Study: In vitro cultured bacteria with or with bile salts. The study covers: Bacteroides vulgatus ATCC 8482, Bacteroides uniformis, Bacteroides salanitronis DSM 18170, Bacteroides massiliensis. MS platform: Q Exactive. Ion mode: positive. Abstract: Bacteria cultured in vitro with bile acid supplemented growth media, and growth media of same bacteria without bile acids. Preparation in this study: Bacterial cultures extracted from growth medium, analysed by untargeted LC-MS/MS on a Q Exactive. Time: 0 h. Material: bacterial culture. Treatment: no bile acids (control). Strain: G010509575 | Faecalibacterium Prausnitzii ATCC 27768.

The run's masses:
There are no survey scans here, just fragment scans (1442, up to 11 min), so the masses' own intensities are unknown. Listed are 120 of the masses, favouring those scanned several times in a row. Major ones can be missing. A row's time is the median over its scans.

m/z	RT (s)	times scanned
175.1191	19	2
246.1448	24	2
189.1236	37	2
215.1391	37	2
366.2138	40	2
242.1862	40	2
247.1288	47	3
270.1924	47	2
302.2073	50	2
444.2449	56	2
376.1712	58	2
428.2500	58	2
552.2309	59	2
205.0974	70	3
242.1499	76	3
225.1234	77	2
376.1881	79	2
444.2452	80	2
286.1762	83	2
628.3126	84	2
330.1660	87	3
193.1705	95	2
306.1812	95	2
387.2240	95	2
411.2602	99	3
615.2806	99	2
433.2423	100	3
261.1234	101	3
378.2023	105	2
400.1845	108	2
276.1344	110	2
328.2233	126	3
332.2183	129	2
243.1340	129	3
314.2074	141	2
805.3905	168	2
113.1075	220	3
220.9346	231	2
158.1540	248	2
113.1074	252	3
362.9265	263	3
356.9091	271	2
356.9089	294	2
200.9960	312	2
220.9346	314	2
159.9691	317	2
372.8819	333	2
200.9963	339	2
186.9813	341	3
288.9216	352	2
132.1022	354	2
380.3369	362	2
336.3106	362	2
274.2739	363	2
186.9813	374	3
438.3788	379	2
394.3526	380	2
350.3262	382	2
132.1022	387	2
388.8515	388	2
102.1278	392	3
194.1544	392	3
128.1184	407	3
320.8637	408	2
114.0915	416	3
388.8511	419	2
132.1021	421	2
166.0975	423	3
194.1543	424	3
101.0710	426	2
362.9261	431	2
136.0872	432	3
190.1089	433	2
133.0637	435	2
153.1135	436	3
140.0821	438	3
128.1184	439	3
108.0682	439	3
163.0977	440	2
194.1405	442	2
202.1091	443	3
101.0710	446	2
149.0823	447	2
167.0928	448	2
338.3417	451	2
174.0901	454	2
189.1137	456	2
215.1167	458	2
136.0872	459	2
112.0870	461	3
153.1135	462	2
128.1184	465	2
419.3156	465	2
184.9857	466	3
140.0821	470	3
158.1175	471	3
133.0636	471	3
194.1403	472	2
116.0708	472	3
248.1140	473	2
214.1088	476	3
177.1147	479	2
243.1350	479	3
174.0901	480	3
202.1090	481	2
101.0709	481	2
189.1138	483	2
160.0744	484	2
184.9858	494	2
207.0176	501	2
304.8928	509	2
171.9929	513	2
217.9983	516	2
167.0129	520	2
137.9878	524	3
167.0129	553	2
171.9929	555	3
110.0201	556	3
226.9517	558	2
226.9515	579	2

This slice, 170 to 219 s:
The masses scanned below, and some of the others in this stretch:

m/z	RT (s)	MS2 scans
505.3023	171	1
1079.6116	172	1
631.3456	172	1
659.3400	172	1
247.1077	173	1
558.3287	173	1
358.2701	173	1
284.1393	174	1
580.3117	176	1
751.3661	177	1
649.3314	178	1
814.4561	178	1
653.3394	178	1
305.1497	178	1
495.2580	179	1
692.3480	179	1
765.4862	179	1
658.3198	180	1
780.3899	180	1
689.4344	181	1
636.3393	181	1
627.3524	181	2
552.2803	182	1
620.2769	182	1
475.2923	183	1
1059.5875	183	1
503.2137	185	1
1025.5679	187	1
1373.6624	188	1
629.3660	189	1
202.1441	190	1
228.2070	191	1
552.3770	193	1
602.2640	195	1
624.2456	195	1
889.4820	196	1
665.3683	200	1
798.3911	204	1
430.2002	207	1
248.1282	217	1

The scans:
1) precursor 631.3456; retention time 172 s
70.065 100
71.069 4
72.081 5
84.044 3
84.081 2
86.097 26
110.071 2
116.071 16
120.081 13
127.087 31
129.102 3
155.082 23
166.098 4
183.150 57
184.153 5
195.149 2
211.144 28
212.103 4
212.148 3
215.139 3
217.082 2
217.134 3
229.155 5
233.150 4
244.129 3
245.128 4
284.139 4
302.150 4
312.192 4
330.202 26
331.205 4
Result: The ion is C31H47N6O8+. Estimated probability 0.99.
Peak formulas, by exact mass: 70.065 = C4H8N+ | 72.081 = C4H10N+ | 86.097 = C5H12N+ | 116.071 = C5H10NO2+ | 120.081 = C8H10N+ | 127.087 = C6H11N2O+ | 155.082 = C7H11N2O2+ | 183.150 = C10H19N2O+ | 211.144 = C11H19N2O2+ | 212.103 = C9H14N3O3+ | 229.155 = C11H21N2O3+ | 330.202 = C15H28N3O5+

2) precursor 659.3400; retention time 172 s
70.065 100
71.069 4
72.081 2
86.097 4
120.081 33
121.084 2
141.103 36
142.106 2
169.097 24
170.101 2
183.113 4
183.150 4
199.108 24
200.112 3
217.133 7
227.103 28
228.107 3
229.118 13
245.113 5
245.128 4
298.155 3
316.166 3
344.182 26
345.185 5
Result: The ion is C32H47N6O9+. Estimated probability 1.00.
Peak formulas, by exact mass: 70.065 = C4H8N+ | 120.081 = C8H10N+ | 141.103 = C7H13N2O+ | 169.097 = C8H13N2O2+ | 183.150 = C10H19N2O+ | 199.108 = C9H15N2O3+ | 217.133 = C13H17N2O+ | 227.103 = C10H15N2O4+ | 229.118 = C10H17N2O4+ | 245.113 = C10H17N2O5+ | 344.182 = C15H26N3O6+

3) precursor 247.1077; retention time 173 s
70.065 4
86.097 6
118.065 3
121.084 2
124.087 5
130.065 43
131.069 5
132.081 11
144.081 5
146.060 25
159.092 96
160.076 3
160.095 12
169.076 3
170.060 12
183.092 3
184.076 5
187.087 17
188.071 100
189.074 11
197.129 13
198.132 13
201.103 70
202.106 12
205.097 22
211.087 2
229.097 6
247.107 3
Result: Neutral formula C13H14N2O3 ([M+H]+); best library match N-Acetyltryptophan, SMILES CC(=O)NC(Cc1c[nH]c2ccccc12)C(=O)O.
Peak formulas, by exact mass: 118.065 = C8H8N+ | 130.065 = C9H8N+ indolylmethyl (quinolinium) | 132.081 = C9H10N+ | 144.081 = C10H10N+ | 146.060 = C9H8NO+ | 159.092 = C10H11N2+ tryptophan immonium | 160.076 = C10H10NO+ | 169.076 = C11H9N2+ | 170.060 = C11H8NO+ | 183.092 = C12H11N2+ | 184.076 = C12H10NO+ | 187.087 = C11H11N2O+ | 188.071 = C11H10NO2+ | 201.103 = C12H13N2O+ | 205.097 = C11H13N2O2+ | 211.087 = C13H11N2O+ | 229.097 = C13H13N2O2+ | 247.107 = C13H15N2O3+ precursor

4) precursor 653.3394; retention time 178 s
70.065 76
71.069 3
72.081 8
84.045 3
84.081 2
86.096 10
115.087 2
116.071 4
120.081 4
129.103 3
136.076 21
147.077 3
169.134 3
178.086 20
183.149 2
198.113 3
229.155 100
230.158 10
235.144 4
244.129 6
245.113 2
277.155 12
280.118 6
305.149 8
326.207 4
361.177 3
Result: Likely formula C31H48N4O11 ([M+H]+, ion C31H49N4O11+). Estimated probability 0.97. Likely class: Carboxylic acids and derivatives.
Candidates for C31H48N4O11 [M+H]+, with the chance of each: CC(C)CC(NC(=O)C1CCCN1C(=O)C(NC(=O)C(Cc1ccc(O)cc1)NCC(=O)C(O)C(O)C(O)CO)C(C)C)C(=O)O (in silico), p=0.13 | CCC(C)C(NC(=O)C1CCCN1C(=O)C(NC(=O)C(Cc1ccc(O)cc1)NCC(=O)C(O)C(O)C(O)CO)C(C)C)C(=O)O (in silico), p=0.07 | not listed, p=0.80
Peak formulas, by exact mass: 70.065 = C4H8N+ | 72.081 = C4H10N+ | 86.096 = C5H12N+ | 136.076 = C8H10NO+ | 178.086 = C10H12NO2+ | 229.155 = C11H21N2O3+ | 244.129 = C10H18N3O4+ | 277.155 = C15H21N2O3+ | 280.118 = C14H18NO5+ | 305.149 = C16H21N2O4+

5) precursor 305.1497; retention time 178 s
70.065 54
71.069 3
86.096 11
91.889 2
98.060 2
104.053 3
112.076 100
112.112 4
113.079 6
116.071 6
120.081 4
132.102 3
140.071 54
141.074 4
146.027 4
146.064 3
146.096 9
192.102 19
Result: Likely formula C16H20N2O4 ([M+H]+, ion C16H21N2O4+). Estimated probability 0.95.
Candidates for C16H20N2O4 [M+H]+, with the chance of each: CC(=O)N1CCCC1C(=O)NC(Cc1ccccc1)C(=O)O, p=0.19 | CC(=O)NC(Cc1ccccc1)C(=O)N1CCCC1C(=O)O, p=0.05 | not listed, p=0.76
Peak formulas, by exact mass: 70.065 = C4H8N+ | 86.096 = C5H12N+ | 112.076 = C6H10NO+ | 116.071 = C5H10NO2+ | 120.081 = C8H10N+ | 140.071 = C7H10NO2+ | 146.096 = C10H12N+ | 192.102 = C11H14NO2+

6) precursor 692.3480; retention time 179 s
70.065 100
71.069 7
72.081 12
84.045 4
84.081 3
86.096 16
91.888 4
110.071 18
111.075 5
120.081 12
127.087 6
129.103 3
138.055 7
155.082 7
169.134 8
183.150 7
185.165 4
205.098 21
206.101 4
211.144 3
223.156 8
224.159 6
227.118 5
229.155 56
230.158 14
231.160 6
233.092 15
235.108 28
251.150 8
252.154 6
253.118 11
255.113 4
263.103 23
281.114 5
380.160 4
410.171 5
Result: By mass alone: 169.134 C9H17N2O+, 155.082 C7H11N2O2+, 138.055 C7H8NO2+, 127.087 C6H11N2O+, 120.081 C8H10N+, 110.071 C5H8N3+, 86.096 C5H12N+, 72.081 C4H10N+, 70.065 C4H8N+.

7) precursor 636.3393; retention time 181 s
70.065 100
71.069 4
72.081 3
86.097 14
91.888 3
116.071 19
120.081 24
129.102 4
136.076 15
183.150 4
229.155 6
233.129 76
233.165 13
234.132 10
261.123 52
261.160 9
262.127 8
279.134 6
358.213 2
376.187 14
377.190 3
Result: Likely formula C34H45N5O7 ([M+H]+, ion C34H46N5O7+). Estimated probability 0.99.
Candidates for C34H45N5O7 [M+H]+, with the chance of each: CCC(C)C(NC(=O)C(N)Cc1ccccc1)C(=O)N1CCCC1C(=O)NC(Cc1ccc(O)cc1)C(=O)N1CCCC1C(=O)O (in silico), p=0.07 | CC(C)CC(NC(=O)C(N)Cc1ccccc1)C(=O)N1CCCC1C(=O)NC(Cc1ccc(O)cc1)C(=O)N1CCCC1C(=O)O (in silico), p=0.03 | not listed, p=0.90
Peak formulas, by exact mass: 70.065 = C4H8N+ | 86.097 = C5H12N+ | 116.071 = C5H10NO2+ | 120.081 = C8H10N+ | 136.076 = C8H10NO+ | 229.155 = C11H21N2O3+ | 233.129 = C13H17N2O2+ | 233.165 = C14H21N2O+ | 261.123 = C14H17N2O3+ | 261.160 = C15H21N2O2+ | 279.134 = C14H19N2O4+ | 376.187 = C19H26N3O5+

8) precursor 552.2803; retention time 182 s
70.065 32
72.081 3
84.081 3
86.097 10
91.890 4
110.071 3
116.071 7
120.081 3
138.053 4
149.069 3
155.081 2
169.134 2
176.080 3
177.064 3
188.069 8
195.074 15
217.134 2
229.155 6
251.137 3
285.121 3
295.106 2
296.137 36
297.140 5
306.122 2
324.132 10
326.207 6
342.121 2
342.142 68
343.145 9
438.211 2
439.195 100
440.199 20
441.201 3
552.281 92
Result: Likely formula C27H39N5O6 ([M+Na]+, ion C27H39N5NaO6+). Estimated probability 0.94.
Candidates for C27H39N5O6 [M+Na]+, with the chance of each: CCC(C)C(NC(=O)C1CCCN1C(=O)C(Cc1ccccc1)NC(=O)CNC(=O)C1CCCN1)C(=O)O (in silico), p=0.07 | CCC(C)C(NC(=O)C1CCCN1C(=O)C(Cc1ccccc1)NC(=O)C1CCCN1C(=O)CN)C(=O)O, p=0.04 | CC(C)CC(NC(=O)C1CCCN1C(=O)C(Cc1ccccc1)NC(=O)CNC(=O)C1CCCN1)C(=O)O (in silico), p=0.03 | not listed, p=0.86
Peak formulas, by exact mass: 70.065 = C4H8N+ | 86.097 = C5H12N+ | 116.071 = C5H10NO2+ | 188.069 = C9H11NNaO2+ | 195.074 = C7H12N2NaO3+ | 229.155 = C11H21N2O3+ | 296.137 = C15H19N3NaO2+ | 324.132 = C16H19N3NaO3+ | 342.142 = C16H21N3NaO4+ | 439.195 = C21H28N4NaO5+ | 552.281 = C27H39N5NaO6+ precursor

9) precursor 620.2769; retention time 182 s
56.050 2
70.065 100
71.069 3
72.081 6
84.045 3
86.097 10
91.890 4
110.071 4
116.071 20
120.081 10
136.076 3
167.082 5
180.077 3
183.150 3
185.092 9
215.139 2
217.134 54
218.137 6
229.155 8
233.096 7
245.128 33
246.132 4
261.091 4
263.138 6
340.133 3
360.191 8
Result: Likely formula C29H41N5O8S ([M+H]+, ion C29H42N5O8S+). Estimated probability 0.96.
Candidates for C29H41N5O8S [M+H]+, with the chance of each: CSCCC(NC(=O)C(N)CCC(=O)O)C(=O)N1CCCC1C(=O)NC(Cc1ccccc1)C(=O)N1CCCC1C(=O)O (in silico), p=0.23 | not listed, p=0.77
Peak formulas, by exact mass: 70.065 = C4H8N+ | 72.081 = C4H10N+ | 86.097 = C5H12N+ | 116.071 = C5H10NO2+ | 120.081 = C8H10N+ | 167.082 = C8H11N2O2+ | 185.092 = C8H13N2O3+ | 217.134 = C13H17N2O+ | 229.155 = C11H21N2O3+ | 245.128 = C14H17N2O2+ | 263.138 = C14H19N2O3+

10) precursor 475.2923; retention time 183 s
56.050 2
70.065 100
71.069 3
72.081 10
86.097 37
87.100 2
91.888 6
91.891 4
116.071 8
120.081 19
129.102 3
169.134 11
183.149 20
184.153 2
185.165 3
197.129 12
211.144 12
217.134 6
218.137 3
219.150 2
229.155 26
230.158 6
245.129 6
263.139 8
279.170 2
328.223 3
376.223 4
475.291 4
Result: Likely formula C25H38N4O5 ([M+H]+, ion C25H39N4O5+). Estimated probability 0.97.
Candidates for C25H38N4O5 [M+H]+, with the chance of each: CCC(C)C(NC(=O)C1CCCN1C(=O)C(Cc1ccccc1)NC(=O)C(N)C(C)C)C(=O)O (in silico), p=0.13 | CC(C)CC(NC(=O)C1CCCN1C(=O)C(Cc1ccccc1)NC(=O)C(N)C(C)C)C(=O)O (in silico), p=0.05 | not listed, p=0.82
Peak formulas, by exact mass: 70.065 = C4H8N+ | 72.081 = C4H10N+ | 86.097 = C5H12N+ | 116.071 = C5H10NO2+ | 120.081 = C8H10N+ | 169.134 = C9H17N2O+ | 183.149 = C10H19N2O+ | 197.129 = C10H17N2O2+ | 211.144 = C11H19N2O2+ | 217.134 = C13H17N2O+ | 229.155 = C11H21N2O3+ | 245.129 = C14H17N2O2+ | 263.139 = C14H19N2O3+ | 475.291 = C25H39N4O5+ precursor

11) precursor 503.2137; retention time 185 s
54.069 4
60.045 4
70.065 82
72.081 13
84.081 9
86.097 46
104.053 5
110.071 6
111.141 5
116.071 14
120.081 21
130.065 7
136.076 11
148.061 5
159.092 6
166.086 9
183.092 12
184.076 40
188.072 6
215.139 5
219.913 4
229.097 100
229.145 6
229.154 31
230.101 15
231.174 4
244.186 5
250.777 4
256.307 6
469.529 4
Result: Candidate ion formulas, none certain: C24H31N4O8+, score 0.25. By mass alone: 159.092 C10H11N2+, 136.076 C8H10NO+, 130.065 C9H8N+, 120.081 C8H10N+, 116.071 C5H10NO2+, 110.071 C5H8N3+, 86.097 C5H12N+, 84.081 C5H10N+, 72.081 C4H10N+, 70.065 C4H8N+.

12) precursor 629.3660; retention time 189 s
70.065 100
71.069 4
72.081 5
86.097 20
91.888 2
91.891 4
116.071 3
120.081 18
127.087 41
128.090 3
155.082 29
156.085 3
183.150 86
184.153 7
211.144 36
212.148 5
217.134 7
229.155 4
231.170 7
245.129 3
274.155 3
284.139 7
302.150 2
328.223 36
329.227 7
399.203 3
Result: The ion is C32H49N6O7+. Estimated probability 1.00.
Peak formulas, by exact mass: 70.065 = C4H8N+ | 72.081 = C4H10N+ | 86.097 = C5H12N+ | 120.081 = C8H10N+ | 127.087 = C6H11N2O+ | 155.082 = C7H11N2O2+ | 183.150 = C10H19N2O+ | 211.144 = C11H19N2O2+ | 217.134 = C13H17N2O+ | 231.170 = C11H23N2O3+ | 284.139 = C16H18N3O2+ | 328.223 = C16H30N3O4+

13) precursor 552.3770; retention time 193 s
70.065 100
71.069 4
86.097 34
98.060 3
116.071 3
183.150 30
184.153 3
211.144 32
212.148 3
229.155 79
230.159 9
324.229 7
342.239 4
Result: Likely formula C28H49N5O6 ([M+H]+, ion C28H50N5O6+). Estimated probability 0.93.
Candidates for C28H49N5O6 [M+H]+, with the chance of each: CC(C)CC(N)C(=O)N1CCCC1C(=O)NC(CC(C)C)C(=O)N1CCCC1C(=O)NC(CC(C)C)C(=O)O, p=0.23 | CCC(C)C(N)C(=O)N1CCCC1C(=O)NC(C(=O)N1CCCC1C(=O)NC(C(=O)O)C(C)CC)C(C)CC (in silico), p=0.08 | not listed, p=0.69
Peak formulas, by exact mass: 70.065 = C4H8N+ | 86.097 = C5H12N+ | 183.150 = C10H19N2O+ | 211.144 = C11H19N2O2+ | 229.155 = C11H21N2O3+ | 324.229 = C17H30N3O3+

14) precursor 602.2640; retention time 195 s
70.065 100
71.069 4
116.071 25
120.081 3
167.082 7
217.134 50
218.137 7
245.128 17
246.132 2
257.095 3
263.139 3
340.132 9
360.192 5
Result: Likely formula C29H39N5O7S ([M+H]+, ion C29H40N5O7S+). Estimated probability 0.99.
Candidates for C29H39N5O7S [M+H]+, with the chance of each: CSCCC(NC(=O)C1CCC(=O)N1)C(=O)N1CCCC1C(=O)NC(Cc1ccccc1)C(=O)N1CCCC1C(=O)O (in silico), p=0.21 | not listed, p=0.79
Peak formulas, by exact mass: 70.065 = C4H8N+ | 116.071 = C5H10NO2+ | 167.082 = C8H11N2O2+ | 217.134 = C13H17N2O+ | 245.128 = C14H17N2O2+ | 340.132 = C15H22N3O4S+

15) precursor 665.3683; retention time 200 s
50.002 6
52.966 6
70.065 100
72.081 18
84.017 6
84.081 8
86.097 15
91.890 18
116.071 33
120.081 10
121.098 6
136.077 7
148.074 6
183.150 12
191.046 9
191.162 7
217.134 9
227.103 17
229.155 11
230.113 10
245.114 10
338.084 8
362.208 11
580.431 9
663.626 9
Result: By mass alone: 121.098 C4H13N2O2+, 120.081 C8H10N+, 116.071 C5H10NO2+, 86.097 C5H12N+, 84.081 C5H10N+, 72.081 C4H10N+, 70.065 C4H8N+.

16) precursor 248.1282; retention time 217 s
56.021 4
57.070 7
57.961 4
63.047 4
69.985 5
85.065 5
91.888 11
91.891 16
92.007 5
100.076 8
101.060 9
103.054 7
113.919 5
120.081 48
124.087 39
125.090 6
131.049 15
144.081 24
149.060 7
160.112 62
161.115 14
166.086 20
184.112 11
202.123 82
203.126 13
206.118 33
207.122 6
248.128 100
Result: Likely formula C14H17NO3 ([M+H]+, ion C14H18NO3+). Estimated probability 0.93. Likely class: Carboxylic acids and derivatives.
Candidates for C14H17NO3 [M+H]+, with the chance of each: 2-(4-oxopent-2-en-2-ylamino)-3-phenylpropanoic acid, CC(=O)C=C(C)NC(Cc1ccccc1)C(=O)O, p=0.44 | not listed, p=0.56
Peak formulas, by exact mass: 57.070 = C4H9+ | 85.065 = C5H9O+ | 100.076 = C5H10NO+ | 101.060 = C5H9O2+ | 103.054 = C8H7+ | 120.081 = C8H10N+ | 131.049 = C9H7O+ | 144.081 = C10H10N+ | 149.060 = C9H9O2+ | 160.112 = C11H14N+ | 166.086 = C9H12NO2+ | 184.112 = C13H14N+ | 202.123 = C13H16NO+ | 206.118 = C12H16NO2+ | 248.128 = C14H18NO3+ precursor

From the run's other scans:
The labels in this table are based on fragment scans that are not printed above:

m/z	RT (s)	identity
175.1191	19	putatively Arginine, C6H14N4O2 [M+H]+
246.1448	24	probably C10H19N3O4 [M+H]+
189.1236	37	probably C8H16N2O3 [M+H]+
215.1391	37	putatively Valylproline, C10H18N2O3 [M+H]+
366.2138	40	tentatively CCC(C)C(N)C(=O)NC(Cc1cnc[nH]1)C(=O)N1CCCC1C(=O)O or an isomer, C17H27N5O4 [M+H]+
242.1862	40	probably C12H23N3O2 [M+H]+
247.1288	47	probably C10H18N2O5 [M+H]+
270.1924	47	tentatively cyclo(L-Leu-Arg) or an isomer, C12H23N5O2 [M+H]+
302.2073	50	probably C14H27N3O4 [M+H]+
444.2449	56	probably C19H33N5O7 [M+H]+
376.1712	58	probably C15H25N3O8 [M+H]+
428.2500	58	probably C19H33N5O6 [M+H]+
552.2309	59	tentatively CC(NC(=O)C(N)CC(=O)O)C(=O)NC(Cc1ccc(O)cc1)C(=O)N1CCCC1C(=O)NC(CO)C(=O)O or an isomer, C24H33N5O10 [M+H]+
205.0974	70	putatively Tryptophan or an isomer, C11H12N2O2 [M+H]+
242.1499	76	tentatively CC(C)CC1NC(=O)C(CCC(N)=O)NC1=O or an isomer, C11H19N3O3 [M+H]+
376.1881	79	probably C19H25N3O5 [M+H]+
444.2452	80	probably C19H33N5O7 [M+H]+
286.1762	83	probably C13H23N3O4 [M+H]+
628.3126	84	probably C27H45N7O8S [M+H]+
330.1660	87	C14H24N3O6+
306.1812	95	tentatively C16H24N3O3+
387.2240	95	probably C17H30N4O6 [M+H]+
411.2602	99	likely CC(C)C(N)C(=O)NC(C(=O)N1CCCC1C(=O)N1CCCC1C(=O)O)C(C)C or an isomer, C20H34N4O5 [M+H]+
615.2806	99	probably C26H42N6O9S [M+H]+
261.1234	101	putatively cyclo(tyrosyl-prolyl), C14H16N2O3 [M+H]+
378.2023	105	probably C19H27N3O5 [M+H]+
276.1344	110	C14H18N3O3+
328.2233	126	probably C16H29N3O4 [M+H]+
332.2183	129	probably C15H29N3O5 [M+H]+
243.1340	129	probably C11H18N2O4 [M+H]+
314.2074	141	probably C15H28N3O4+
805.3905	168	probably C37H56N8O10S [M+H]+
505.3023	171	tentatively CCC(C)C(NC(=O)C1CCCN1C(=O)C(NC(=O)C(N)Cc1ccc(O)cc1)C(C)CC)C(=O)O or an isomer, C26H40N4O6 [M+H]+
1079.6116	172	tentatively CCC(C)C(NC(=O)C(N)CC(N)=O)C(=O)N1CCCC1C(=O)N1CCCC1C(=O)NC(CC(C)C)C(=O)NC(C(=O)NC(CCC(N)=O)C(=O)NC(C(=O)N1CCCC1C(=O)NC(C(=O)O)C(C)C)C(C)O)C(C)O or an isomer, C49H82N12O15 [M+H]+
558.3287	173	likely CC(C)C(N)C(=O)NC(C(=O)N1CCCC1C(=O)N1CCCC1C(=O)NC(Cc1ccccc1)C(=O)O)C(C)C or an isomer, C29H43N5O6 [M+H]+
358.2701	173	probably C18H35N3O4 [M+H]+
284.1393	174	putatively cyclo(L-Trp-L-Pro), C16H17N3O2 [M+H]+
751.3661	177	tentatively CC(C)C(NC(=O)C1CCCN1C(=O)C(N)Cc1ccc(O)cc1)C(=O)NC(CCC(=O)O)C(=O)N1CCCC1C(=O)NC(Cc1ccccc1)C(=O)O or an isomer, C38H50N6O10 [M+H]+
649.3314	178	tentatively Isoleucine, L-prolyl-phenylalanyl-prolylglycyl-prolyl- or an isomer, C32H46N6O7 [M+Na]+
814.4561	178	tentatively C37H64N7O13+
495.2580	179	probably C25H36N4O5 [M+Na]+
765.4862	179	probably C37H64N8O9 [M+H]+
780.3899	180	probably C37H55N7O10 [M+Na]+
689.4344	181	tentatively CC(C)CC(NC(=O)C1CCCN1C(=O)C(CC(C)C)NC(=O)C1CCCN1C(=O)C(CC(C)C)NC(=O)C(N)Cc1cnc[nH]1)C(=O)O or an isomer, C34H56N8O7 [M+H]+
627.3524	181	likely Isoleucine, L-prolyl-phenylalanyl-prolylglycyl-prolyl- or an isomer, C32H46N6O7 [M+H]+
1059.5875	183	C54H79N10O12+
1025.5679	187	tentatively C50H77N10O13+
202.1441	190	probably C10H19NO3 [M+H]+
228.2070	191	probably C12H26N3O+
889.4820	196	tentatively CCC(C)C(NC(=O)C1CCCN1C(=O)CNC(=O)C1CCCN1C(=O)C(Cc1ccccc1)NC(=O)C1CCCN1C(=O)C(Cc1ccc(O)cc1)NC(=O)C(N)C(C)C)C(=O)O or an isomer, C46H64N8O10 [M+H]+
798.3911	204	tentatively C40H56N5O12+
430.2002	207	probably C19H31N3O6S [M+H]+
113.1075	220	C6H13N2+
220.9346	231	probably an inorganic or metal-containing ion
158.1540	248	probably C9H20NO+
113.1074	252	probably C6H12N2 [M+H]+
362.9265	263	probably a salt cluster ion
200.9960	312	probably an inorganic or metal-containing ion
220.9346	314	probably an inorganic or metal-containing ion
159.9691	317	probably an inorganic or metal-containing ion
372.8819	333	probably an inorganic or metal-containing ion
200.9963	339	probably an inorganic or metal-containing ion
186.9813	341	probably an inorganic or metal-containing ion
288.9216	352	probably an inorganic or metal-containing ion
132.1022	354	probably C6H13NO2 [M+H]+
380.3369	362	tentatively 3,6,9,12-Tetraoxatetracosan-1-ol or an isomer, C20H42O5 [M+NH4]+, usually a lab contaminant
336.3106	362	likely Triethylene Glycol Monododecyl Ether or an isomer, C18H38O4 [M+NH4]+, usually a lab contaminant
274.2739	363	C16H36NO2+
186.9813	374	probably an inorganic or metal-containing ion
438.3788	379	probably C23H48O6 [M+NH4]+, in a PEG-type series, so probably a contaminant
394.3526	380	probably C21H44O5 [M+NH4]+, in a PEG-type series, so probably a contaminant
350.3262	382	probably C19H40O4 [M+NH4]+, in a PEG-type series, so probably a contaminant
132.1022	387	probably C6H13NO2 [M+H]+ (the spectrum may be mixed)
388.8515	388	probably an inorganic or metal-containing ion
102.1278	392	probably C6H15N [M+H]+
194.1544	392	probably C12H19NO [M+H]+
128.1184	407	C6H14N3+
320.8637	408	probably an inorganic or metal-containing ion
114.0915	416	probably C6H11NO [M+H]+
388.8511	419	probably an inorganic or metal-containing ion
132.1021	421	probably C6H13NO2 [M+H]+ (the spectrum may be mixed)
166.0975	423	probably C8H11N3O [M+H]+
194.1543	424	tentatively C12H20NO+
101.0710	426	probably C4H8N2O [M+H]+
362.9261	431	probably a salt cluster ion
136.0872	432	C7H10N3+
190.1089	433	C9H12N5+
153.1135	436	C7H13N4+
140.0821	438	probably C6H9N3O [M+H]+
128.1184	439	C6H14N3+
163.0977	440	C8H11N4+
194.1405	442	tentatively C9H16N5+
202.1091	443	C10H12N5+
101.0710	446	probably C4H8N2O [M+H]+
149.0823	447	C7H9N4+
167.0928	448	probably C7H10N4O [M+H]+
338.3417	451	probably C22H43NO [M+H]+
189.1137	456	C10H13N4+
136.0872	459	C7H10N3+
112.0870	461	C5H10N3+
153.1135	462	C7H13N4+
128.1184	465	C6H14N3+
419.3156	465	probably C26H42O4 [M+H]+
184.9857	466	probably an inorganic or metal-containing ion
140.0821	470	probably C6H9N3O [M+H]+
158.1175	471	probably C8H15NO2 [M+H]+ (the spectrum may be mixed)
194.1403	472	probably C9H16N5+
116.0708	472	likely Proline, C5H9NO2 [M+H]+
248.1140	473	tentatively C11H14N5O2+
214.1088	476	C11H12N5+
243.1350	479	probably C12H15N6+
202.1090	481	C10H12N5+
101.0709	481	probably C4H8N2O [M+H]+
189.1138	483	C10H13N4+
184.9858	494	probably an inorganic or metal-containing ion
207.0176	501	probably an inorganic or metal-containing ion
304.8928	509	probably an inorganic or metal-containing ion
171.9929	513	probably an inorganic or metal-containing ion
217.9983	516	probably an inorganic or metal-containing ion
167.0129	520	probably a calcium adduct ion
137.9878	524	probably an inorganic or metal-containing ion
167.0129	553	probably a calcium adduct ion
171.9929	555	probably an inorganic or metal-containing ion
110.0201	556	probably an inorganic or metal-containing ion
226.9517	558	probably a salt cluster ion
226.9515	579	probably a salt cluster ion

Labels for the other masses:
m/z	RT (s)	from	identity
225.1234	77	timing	probably [M+H-NH3]+ of the molecule that gives 242.1499 (tentatively CC(C)CC1NC(=O)C(CCC(N)=O)NC1=O or an isomer)
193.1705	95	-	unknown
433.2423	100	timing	probably [M+Na]+ of the molecule that gives 411.2602 (C20H34N4O5)
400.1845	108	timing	probably [M+Na]+ of the molecule that gives 378.2023 (C19H27N3O5)
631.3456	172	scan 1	C31H47N6O8+
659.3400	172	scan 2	C32H47N6O9+
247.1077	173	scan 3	putatively N-Acetyltryptophan, C13H14N2O3 [M+H]+
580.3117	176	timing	probably [M+Na]+ of the molecule that gives 558.3287 (C29H43N5O6)
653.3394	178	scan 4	probably C31H48N4O11 [M+H]+
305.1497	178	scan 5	probably C16H20N2O4 [M+H]+
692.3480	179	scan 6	unknown
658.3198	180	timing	probably [M+Na]+ of the molecule that gives 636.3393 (C34H45N5O7)
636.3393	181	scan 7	probably C34H45N5O7 [M+H]+
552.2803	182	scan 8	probably C27H39N5O6 [M+Na]+
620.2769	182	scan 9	probably C29H41N5O8S [M+H]+
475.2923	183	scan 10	probably C25H38N4O5 [M+H]+
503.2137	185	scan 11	unknown
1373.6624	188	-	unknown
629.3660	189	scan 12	C32H49N6O7+
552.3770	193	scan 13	probably C28H49N5O6 [M+H]+
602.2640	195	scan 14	probably C29H39N5O7S [M+H]+
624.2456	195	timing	probably [M+Na]+ of the molecule that gives 602.2640 (C29H39N5O7S)
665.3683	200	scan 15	unknown
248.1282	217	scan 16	probably C14H17NO3 [M+H]+
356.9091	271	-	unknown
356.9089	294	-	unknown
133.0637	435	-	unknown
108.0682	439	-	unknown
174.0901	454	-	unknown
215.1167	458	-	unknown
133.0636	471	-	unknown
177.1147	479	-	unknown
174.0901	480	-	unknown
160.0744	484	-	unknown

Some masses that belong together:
- At 76 s, 2 masses probably come from one molecule, tentatively CC(C)CC1NC(=O)C(CCC(N)=O)NC1=O or an isomer (C11H19N3O3): 242.1499 [M+H]+ and 225.1234 [M+H-NH3]+.
- At 99 s, 2 masses probably come from one molecule, likely CC(C)C(N)C(=O)NC(C(=O)N1CCCC1C(=O)N1CCCC1C(=O)O)C(C)C or an isomer (C20H34N4O5): 411.2602 [M+H]+ and 433.2423 [M+Na]+.
- At 105 s, 2 masses probably come from one molecule, C19H27N3O5: 378.2023 [M+H]+ and 400.1845 [M+Na]+.
- At 173 s, 2 masses probably come from one molecule, likely CC(C)C(N)C(=O)NC(C(=O)N1CCCC1C(=O)N1CCCC1C(=O)NC(Cc1ccccc1)C(=O)O)C(C)C or an isomer (C29H43N5O6): 558.3287 [M+H]+ and 580.3117 [M+Na]+.
- At 181 s, 2 masses probably come from one molecule, C34H45N5O7: 636.3393 [M+H]+ and 658.3198 [M+Na]+.
- At 195 s, 2 masses probably come from one molecule, C29H39N5O7S: 602.2640 [M+H]+ and 624.2456 [M+Na]+.